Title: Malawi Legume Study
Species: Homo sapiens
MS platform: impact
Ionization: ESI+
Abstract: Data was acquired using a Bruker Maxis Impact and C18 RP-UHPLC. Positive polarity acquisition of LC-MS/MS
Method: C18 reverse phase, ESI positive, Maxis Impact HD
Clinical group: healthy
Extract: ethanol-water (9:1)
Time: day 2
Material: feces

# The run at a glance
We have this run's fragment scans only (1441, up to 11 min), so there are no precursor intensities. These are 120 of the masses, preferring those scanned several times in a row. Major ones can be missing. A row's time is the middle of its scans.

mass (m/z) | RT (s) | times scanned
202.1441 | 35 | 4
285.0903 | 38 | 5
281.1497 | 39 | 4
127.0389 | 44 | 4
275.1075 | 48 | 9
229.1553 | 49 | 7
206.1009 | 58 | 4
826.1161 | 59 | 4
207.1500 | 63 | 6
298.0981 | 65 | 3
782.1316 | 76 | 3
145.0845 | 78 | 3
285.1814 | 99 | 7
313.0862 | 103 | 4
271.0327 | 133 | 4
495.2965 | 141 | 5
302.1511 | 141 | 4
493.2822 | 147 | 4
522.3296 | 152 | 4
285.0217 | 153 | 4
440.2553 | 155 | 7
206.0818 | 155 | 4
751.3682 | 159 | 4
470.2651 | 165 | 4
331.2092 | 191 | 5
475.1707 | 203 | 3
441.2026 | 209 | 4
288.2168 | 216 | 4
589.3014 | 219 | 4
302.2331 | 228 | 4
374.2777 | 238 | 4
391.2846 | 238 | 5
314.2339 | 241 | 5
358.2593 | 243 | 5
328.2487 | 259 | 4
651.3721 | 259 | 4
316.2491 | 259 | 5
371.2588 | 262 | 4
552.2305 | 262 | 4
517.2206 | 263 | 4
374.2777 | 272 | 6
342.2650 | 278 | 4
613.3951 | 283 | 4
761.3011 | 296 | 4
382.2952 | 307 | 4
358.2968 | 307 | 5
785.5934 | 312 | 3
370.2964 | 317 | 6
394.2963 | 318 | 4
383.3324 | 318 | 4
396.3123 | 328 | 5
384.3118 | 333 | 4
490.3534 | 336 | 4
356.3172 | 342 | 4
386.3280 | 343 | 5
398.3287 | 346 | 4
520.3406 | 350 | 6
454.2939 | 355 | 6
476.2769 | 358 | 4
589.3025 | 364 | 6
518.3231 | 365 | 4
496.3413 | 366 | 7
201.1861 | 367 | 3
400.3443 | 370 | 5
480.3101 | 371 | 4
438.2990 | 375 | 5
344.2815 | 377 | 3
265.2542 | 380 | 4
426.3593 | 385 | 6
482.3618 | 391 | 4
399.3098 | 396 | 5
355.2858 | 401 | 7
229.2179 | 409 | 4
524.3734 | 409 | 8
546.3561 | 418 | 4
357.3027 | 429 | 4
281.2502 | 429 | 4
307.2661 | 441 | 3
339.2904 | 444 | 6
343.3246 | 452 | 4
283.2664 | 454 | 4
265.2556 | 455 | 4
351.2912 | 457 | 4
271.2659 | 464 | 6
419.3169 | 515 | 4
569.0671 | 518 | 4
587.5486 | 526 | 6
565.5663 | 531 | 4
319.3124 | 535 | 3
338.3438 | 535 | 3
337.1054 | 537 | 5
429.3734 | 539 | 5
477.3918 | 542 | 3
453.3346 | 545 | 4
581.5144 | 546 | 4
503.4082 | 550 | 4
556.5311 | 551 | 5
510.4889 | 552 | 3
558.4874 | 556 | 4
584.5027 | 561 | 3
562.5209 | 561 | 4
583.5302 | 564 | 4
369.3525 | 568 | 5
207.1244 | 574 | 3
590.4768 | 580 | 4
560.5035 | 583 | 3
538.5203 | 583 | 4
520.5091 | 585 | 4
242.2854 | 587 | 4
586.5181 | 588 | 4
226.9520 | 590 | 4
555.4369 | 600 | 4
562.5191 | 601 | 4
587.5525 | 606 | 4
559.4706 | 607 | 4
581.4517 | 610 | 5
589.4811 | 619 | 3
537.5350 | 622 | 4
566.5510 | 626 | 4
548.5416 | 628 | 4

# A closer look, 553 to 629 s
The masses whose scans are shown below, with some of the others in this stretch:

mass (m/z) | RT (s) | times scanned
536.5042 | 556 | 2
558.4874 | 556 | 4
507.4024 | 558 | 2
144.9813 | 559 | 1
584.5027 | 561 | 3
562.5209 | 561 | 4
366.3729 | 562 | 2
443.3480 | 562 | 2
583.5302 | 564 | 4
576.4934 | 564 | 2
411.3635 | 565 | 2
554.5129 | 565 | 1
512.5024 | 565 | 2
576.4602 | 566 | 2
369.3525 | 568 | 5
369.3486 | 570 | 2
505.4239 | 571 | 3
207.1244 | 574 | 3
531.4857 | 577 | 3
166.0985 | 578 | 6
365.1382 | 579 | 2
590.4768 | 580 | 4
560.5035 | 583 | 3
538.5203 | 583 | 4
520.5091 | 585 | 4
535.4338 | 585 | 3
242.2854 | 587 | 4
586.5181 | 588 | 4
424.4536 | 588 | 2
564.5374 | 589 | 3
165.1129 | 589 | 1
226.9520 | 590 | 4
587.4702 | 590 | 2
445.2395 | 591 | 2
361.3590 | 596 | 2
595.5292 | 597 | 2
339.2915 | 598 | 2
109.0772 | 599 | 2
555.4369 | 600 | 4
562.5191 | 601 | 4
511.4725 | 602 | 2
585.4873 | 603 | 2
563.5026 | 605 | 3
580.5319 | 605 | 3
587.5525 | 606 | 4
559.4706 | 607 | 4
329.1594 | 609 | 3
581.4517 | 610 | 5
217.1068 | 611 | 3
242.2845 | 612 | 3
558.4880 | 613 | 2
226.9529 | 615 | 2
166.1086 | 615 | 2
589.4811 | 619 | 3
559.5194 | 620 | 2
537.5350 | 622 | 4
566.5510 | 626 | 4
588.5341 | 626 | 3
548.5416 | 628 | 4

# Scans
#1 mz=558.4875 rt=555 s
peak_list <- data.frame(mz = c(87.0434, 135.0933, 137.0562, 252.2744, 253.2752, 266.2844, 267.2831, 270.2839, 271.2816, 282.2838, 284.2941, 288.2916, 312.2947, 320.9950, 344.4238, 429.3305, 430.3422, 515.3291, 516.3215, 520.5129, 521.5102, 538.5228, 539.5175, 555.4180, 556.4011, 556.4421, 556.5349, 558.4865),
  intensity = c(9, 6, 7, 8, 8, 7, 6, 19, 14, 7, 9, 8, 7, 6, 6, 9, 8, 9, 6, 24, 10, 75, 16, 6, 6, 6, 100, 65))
The ion is C34H65NNaO3+. Another ion of the same compound would help confirm this. Much of the strong signal is not assigned to this ion.

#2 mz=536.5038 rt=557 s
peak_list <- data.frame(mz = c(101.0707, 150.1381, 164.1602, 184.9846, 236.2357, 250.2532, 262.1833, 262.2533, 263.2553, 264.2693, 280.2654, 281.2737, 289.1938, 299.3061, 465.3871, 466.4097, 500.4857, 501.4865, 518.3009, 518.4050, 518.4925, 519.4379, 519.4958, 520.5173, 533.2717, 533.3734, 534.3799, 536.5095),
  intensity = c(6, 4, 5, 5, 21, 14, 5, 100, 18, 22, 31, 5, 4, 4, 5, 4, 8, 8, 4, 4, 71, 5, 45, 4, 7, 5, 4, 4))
Likely formula C34H65NO3 ([M+H]+, ion C34H66NO3+). Likely class: Sphingolipids.
Peaks: m/z 536.5095 C34H66NO3+ precursor; m/z 518.4925 C34H64NO2+ (loss of H2O); m/z 500.4857 C34H62NO+ (loss of 2 H2O); m/z 280.2654 C18H34NO+; m/z 264.2693 C18H34N+; m/z 262.2533 C18H32N+; m/z 250.2532 C17H32N+; m/z 236.2357 C16H30N+

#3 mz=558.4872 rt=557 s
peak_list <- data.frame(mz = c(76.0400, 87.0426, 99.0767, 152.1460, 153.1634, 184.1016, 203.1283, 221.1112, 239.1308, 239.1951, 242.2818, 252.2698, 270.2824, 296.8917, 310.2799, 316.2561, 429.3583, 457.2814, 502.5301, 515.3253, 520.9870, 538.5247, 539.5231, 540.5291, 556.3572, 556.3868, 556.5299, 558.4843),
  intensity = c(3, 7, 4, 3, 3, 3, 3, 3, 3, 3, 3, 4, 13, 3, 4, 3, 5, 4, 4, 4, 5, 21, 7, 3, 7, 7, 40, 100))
Appears at about the same time as scan 2, and together they fit one molecule, C34H65NO3, as [M+H]+ there and [M+Na]+ here. That would make the ion C34H65NNaO3+.

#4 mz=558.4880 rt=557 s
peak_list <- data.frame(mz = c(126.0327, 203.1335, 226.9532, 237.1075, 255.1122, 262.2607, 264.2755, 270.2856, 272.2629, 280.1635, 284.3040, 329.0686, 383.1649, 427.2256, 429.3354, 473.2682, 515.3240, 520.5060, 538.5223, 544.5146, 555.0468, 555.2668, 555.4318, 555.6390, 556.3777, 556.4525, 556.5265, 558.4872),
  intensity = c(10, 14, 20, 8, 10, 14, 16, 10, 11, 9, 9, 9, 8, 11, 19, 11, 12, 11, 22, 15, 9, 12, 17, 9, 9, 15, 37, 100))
Elutes with scan 2, and together they fit one molecule, C34H65NO3, as [M+H]+ there and [M+Na]+ here. So this ion is probably C34H65NNaO3+.

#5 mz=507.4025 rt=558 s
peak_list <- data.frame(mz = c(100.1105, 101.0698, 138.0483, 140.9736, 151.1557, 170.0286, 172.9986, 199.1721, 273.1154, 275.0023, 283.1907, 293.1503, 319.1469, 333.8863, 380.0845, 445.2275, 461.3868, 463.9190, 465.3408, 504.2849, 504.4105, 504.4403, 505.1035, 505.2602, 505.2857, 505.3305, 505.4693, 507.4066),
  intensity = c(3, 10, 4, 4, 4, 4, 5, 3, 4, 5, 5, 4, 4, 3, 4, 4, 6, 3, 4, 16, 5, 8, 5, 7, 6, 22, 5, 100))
By mass alone: 101.0698 C4H9N2O+.

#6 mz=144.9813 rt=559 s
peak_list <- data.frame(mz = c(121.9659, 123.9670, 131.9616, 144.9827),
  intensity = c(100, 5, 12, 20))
Reads as inorganic or metal-containing ion. A better scan would help confirm this.

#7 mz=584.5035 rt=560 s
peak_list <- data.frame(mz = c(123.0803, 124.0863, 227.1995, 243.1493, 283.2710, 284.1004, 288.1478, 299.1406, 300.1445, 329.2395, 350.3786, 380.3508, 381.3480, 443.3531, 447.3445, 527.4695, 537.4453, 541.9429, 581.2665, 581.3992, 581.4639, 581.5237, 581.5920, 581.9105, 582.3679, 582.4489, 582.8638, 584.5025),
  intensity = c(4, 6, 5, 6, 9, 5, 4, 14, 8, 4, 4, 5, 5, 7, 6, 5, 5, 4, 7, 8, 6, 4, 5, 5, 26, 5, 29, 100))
Ion formula probably C36H67NNaO3+. Another ion of the same compound would help confirm this.

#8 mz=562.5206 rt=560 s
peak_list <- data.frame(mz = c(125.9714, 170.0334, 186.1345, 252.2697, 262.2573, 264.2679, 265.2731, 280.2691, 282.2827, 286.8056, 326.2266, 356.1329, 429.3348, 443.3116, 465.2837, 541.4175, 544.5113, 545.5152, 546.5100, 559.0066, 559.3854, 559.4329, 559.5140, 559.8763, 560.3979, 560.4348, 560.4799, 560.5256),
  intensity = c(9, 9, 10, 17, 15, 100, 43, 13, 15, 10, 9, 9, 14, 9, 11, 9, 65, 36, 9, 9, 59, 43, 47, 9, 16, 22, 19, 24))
Lipid: Cer 18:1;O2/18:2 (C36H67NO3, [M+H]+).
Peaks: m/z 544.5113 C36H66NO2+ (loss of H2O); m/z 264.2679 C18H34N+; m/z 252.2697 C17H34N+

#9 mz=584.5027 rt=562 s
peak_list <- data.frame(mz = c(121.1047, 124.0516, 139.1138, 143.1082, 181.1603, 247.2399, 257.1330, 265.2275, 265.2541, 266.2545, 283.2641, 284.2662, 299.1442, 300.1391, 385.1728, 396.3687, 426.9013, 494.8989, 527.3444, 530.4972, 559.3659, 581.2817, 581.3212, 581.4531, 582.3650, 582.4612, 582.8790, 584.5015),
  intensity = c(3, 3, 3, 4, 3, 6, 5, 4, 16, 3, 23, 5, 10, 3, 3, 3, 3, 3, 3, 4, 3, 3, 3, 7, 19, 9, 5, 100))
Elutes with scan 8, and the two masses fit one molecule, C36H67NO3, as [M+H]+ there and [M+Na]+ here. That would make the ion C36H67NNaO3+.

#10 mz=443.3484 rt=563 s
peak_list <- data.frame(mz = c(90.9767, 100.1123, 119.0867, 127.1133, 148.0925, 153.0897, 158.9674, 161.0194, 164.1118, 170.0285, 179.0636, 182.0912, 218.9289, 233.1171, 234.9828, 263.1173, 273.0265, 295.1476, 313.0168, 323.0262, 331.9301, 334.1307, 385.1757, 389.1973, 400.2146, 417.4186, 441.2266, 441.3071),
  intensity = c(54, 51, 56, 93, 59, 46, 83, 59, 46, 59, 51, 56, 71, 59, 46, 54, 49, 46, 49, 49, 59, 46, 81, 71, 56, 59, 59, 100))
Ion formula probably C29H47O3+. Possibly formed in the source.

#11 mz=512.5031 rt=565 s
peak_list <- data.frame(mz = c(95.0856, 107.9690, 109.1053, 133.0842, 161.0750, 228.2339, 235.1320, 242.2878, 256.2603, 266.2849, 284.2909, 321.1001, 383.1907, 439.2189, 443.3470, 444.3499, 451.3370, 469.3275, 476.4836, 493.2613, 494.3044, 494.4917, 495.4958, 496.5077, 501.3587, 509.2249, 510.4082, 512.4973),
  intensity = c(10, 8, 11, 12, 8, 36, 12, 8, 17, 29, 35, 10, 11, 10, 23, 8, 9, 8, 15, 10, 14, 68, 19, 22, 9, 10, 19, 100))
Losses from the precursor: H2O to 494.4917, 2 H2O to 476.4836.

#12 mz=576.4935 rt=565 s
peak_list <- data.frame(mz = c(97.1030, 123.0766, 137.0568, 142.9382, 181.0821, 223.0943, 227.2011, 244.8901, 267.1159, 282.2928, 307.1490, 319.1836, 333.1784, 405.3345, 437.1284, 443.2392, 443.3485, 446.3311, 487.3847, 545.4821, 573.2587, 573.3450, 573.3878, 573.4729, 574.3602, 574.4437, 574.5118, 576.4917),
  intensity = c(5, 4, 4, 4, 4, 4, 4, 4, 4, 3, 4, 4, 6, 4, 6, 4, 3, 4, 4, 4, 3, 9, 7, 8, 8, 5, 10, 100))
The ion is C34H67NNaO4+. Another ion of the same compound would help confirm this.

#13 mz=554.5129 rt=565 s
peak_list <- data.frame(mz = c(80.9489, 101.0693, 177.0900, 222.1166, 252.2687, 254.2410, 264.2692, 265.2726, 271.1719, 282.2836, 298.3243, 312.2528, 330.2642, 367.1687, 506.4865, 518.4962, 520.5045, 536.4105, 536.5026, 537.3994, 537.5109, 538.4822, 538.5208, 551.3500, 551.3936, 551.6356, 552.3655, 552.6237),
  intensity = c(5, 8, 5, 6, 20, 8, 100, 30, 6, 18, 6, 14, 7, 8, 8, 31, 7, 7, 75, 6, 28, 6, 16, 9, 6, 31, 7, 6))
Likely formula C34H67NO4 ([M+H]+, ion C34H68NO4+). Likely class: Organooxygen compounds.
Peaks: m/z 538.4822 C33H64NO4+ (loss of CH4); m/z 536.5026 C34H66NO3+ (loss of H2O); m/z 518.4962 C34H64NO2+ (loss of 2 H2O); m/z 330.2642 C18H36NO4+; m/z 312.2528 C18H34NO3+; m/z 264.2692 C18H34N+; m/z 252.2687 C17H34N+; m/z 177.0900 C11H13O2+

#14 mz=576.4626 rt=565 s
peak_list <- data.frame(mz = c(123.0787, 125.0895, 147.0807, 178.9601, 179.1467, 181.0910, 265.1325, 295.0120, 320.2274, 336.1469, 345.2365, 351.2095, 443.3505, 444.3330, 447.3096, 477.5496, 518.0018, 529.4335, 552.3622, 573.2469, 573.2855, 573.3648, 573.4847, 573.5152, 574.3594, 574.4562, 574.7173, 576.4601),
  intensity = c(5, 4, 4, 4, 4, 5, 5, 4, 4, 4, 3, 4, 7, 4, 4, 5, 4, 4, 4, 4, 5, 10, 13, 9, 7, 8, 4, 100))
Ion formula probably C33H63NNaO5+. Another ion of the same compound would help confirm this.

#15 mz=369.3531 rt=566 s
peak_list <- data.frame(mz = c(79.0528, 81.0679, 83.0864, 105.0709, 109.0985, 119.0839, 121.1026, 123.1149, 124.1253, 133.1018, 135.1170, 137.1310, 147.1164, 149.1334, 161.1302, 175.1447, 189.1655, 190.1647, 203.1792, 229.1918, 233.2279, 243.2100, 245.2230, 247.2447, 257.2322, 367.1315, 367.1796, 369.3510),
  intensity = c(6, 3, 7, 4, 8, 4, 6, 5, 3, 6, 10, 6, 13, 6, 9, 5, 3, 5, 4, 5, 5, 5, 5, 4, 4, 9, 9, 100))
Ion formula probably C27H45+.

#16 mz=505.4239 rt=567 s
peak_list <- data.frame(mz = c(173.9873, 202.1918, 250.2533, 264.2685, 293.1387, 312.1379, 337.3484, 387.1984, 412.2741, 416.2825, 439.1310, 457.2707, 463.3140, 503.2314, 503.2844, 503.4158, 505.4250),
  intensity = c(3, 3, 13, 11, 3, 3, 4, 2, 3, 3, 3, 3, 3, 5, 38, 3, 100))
The ion is C30H58NaO4+. Another ion of the same compound would help confirm this.

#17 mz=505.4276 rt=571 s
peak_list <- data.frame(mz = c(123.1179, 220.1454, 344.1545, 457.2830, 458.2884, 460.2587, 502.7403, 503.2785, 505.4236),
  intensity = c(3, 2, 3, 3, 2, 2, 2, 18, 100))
The ion is C30H58NaO4+. Another ion of the same compound would help confirm this.

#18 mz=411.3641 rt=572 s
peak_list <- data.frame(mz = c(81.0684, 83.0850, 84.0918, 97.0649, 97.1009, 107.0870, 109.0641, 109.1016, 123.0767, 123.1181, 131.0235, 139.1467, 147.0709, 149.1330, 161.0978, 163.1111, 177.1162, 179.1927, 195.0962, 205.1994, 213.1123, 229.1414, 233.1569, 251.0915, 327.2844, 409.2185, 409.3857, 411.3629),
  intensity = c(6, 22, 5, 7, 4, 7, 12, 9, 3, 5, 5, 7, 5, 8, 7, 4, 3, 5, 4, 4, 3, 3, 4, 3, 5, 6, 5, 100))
Ion formula probably C29H47O+. A better scan would help confirm this.
Peaks: m/z 411.3629 C29H47O+ precursor; m/z 163.1111 C11H15O+; m/z 161.0978 C11H13O+; m/z 149.1330 C11H17+; m/z 139.1467 C10H19+; m/z 123.1181 C9H15+; m/z 109.1016 C8H13+; m/z 109.0641 C7H9O+; m/z 107.0870 C8H11+; m/z 97.1009 C7H13+; m/z 97.0649 C6H9O+; m/z 83.0850 C6H11+; m/z 81.0684 C6H9+
Candidates for C29H46O [M+H]+, with the chance of each: Stigmasta-4,22-dien-3-one, CCC(C=CC(C)C1CCC2C3CCC4=CC(=O)CCC4(C)C3CCC12C)C(C)C 10%; C=C(C)C(C)(C)CCC(C)C1CCC2C3CCC4=CC(=O)CCC4(C)C3CCC12C 4%; CC(C)=C(C)CCC(C)C1CCC2C3C(C)CC4=CC(=O)CCC4(C)C3CCC12C 4%; CCC(=CCC(C)C)C(C)C1CCC2C3CCC4=CC(=O)CCC4(C)C3CCC12C 3%; not listed 79%

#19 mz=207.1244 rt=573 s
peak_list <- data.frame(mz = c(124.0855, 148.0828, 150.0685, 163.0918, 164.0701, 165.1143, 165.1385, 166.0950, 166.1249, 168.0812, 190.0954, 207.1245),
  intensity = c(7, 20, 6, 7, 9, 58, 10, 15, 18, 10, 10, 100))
The ion is C10H15N4O+. A better scan would help confirm this.

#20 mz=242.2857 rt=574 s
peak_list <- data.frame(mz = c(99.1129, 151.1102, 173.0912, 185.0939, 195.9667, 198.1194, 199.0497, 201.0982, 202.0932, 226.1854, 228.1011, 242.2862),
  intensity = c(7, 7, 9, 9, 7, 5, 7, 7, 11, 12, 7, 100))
The ion is C16H36N+. A better scan would help confirm this.

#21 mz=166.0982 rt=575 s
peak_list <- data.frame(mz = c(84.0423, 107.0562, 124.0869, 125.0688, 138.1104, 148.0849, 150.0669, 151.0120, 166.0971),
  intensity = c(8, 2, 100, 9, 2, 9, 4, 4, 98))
Likely formula C8H11N3O ([M+H]+, ion C8H12N3O+). A better scan would help confirm this.
Peaks: m/z 166.0971 C8H12N3O+ precursor; m/z 124.0869 C6H10N3+ (loss of C2H2O)

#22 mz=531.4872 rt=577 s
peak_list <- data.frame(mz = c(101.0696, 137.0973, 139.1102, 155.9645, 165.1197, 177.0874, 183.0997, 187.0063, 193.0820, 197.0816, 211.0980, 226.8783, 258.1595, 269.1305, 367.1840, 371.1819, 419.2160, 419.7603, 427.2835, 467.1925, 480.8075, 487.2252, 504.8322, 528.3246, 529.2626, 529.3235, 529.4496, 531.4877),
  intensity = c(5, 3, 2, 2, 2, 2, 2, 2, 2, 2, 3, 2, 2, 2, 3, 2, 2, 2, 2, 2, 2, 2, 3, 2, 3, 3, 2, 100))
The ion is C32H64N2NaO2+. Another ion of the same compound would help confirm this.

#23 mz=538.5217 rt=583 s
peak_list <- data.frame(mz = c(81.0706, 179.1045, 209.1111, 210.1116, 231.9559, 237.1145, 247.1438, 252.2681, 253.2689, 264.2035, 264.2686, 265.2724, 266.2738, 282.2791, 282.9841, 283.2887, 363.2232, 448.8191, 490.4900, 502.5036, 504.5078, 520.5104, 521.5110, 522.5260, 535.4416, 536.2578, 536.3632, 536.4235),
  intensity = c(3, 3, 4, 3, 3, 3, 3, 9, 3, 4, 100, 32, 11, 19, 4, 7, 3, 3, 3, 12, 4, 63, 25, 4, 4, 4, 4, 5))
Fragments are those of a ceramide. Mass fits Cer 18:1;O2/16:0, C34H67NO3, as [M+H]+.
Peaks: m/z 520.5104 C34H66NO2+ (loss of H2O); m/z 502.5036 C34H64NO+ (loss of 2 H2O); m/z 282.2791 C18H36NO+; m/z 264.2686 C18H34N+; m/z 252.2681 C17H34N+

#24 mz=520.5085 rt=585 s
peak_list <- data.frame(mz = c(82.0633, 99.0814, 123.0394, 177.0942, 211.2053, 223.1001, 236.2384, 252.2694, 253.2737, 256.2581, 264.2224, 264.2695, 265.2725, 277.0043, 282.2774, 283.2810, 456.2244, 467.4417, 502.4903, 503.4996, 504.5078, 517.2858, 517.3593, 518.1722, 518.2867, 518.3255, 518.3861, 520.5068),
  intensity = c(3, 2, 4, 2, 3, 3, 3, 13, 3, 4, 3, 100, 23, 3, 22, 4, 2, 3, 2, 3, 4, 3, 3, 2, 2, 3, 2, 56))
Comes out with scan 23, and together they fit one molecule, C34H67NO3, as [M+H]+ there and [M+H-H2O]+ here. That would make the ion C34H66NO2+.
Peaks: m/z 520.5068 C34H66NO2+ precursor; m/z 282.2774 C18H36NO+; m/z 264.2695 C18H34N+; m/z 252.2694 C17H34N+

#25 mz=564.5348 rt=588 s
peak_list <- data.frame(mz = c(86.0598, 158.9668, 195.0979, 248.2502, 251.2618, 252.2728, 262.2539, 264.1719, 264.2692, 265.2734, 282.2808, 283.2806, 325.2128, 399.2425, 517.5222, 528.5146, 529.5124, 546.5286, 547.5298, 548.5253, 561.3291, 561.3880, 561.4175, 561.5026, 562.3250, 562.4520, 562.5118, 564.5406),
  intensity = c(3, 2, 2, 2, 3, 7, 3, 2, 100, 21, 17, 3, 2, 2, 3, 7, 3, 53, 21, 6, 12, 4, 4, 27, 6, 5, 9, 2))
Fragments are those of a ceramide. Mass fits Cer 18:1;O2/18:1, C36H69NO3, as [M+H]+.
Peaks: m/z 564.5406 C36H70NO3+ precursor; m/z 546.5286 C36H68NO2+ (loss of H2O); m/z 528.5146 C36H66NO+ (loss of 2 H2O); m/z 282.2808 C18H36NO+; m/z 264.2692 C18H34N+

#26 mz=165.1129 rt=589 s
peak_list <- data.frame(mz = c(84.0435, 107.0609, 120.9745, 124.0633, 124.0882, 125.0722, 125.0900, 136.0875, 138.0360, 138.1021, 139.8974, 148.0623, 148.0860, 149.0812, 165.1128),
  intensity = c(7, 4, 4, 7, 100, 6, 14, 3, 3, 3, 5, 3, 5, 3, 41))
The ion is C8H13N4+.
Peaks: m/z 165.1128 C8H13N4+ precursor; m/z 148.0860 C8H10N3+ (loss of NH3); m/z 124.0882 C6H10N3+ (loss of C2H3N); m/z 107.0609 C6H7N2+ (loss of C2H6N2)

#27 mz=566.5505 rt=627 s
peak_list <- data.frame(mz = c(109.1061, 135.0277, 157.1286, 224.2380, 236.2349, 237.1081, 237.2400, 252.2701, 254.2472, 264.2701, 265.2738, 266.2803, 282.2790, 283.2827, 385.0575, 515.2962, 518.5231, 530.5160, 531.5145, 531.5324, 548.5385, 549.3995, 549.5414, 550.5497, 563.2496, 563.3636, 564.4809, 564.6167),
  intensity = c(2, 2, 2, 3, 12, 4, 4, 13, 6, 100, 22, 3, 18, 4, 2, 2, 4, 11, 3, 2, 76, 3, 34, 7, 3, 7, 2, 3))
The fragments point to ceramide: Cer 18:1;O2/18:0, C36H71NO3, [M+H]+. Double-bond positions are not determined.
Peaks: m/z 548.5385 C36H70NO2+ (loss of H2O); m/z 282.2790 C18H36NO+; m/z 264.2701 C18H34N+; m/z 254.2472 C16H32NO+; m/z 252.2701 C17H34N+

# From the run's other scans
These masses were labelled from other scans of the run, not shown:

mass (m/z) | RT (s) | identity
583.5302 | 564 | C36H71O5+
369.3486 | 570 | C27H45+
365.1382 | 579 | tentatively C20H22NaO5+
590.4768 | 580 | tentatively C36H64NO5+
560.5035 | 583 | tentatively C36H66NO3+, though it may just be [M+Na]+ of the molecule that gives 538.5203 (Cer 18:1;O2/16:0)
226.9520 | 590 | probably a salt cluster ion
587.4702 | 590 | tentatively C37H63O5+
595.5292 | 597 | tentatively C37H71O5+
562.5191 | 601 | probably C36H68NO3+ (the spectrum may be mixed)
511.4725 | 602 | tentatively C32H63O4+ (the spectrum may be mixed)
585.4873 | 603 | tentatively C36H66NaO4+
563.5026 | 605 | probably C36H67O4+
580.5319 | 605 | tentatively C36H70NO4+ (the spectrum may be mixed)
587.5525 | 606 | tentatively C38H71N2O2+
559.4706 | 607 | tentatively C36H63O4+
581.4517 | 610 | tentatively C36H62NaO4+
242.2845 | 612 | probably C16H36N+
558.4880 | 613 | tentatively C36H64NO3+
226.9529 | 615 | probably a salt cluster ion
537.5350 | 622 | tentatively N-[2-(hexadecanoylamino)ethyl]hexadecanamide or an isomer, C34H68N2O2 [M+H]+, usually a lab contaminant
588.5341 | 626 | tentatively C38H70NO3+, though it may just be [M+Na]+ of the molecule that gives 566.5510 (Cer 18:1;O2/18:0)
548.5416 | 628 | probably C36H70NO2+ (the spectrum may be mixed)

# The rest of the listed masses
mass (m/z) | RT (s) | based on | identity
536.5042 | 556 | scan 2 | probably C34H65NO3 [M+H]+
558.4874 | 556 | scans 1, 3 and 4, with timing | probably [M+Na]+ of the molecule that gives 536.5042 (C34H65NO3)
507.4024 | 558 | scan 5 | not assigned
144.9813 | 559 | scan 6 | probably an inorganic or metal-containing ion
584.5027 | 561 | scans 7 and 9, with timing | probably [M+Na]+ of the molecule that gives 562.5209 (Cer 18:1;O2/18:2)
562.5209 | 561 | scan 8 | Cer 18:1;O2/18:2, C36H67NO3 [M+H]+
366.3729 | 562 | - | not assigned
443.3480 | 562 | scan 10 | tentatively C29H47O3+
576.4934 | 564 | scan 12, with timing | probably [M+Na]+ of the molecule that gives 554.5129 (C34H67NO4)
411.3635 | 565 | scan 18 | tentatively C29H47O+
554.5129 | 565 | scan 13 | probably C34H67NO4 [M+H]+
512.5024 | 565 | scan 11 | not assigned
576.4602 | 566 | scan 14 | tentatively C33H63NNaO5+
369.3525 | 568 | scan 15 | tentatively C27H45+
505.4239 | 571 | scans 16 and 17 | probably C30H58NaO4+
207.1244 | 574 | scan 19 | probably C10H15N4O+
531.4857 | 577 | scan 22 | probably C32H64N2NaO2+
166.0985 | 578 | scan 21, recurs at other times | probably C8H11N3O [M+H]+ (perhaps background, or a peak's tail)
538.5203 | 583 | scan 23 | Cer 18:1;O2/16:0, C34H67NO3 [M+H]+
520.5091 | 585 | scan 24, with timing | probably [M+H-H2O]+ of the molecule that gives 538.5203 (Cer 18:1;O2/16:0)
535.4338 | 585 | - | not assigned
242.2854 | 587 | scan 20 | probably C16H36N+
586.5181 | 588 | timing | probably [M+Na]+ of the molecule that gives 564.5374 (Cer 18:1;O2/18:1)
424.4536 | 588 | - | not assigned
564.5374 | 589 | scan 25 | Cer 18:1;O2/18:1, C36H69NO3 [M+H]+
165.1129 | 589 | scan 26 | C8H13N4+
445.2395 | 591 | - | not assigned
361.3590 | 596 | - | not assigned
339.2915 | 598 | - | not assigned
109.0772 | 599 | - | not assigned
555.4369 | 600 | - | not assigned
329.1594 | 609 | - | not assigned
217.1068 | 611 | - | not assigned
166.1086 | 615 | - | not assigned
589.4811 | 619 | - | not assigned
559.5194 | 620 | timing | probably [M+Na]+ of the molecule that gives 537.5350 (tentatively N-[2-(hexadecanoylamino)ethyl]hexadecanamide or an isomer), usually a lab contaminant
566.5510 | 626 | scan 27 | Cer 18:1;O2/18:0, C36H71NO3 [M+H]+

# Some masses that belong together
- At 556 s, 2 masses probably come from one molecule, C34H65NO3: 536.5042 [M+H]+ and 558.4874 [M+Na]+.
- At 561 s, 2 masses probably come from one molecule, Cer 18:1;O2/18:2 (C36H67NO3): 562.5209 [M+H]+ and 584.5027 [M+Na]+.
- At 565 s, 2 masses probably come from one molecule, C34H67NO4: 554.5129 [M+H]+ and 576.4934 [M+Na]+.
- At 583 s, 2 masses probably come from one molecule, Cer 18:1;O2/16:0 (C34H67NO3): 538.5203 [M+H]+ and 520.5091 [M+H-H2O]+.
- At 589 s, 2 masses probably come from one molecule, Cer 18:1;O2/18:1 (C36H69NO3): 564.5374 [M+H]+ and 586.5181 [M+Na]+.
- At 622 s, 2 masses probably come from one molecule, tentatively N-[2-(hexadecanoylamino)ethyl]hexadecanamide or an isomer (C34H68N2O2), usually a lab contaminant: 537.5350 [M+H]+ and 559.5194 [M+Na]+.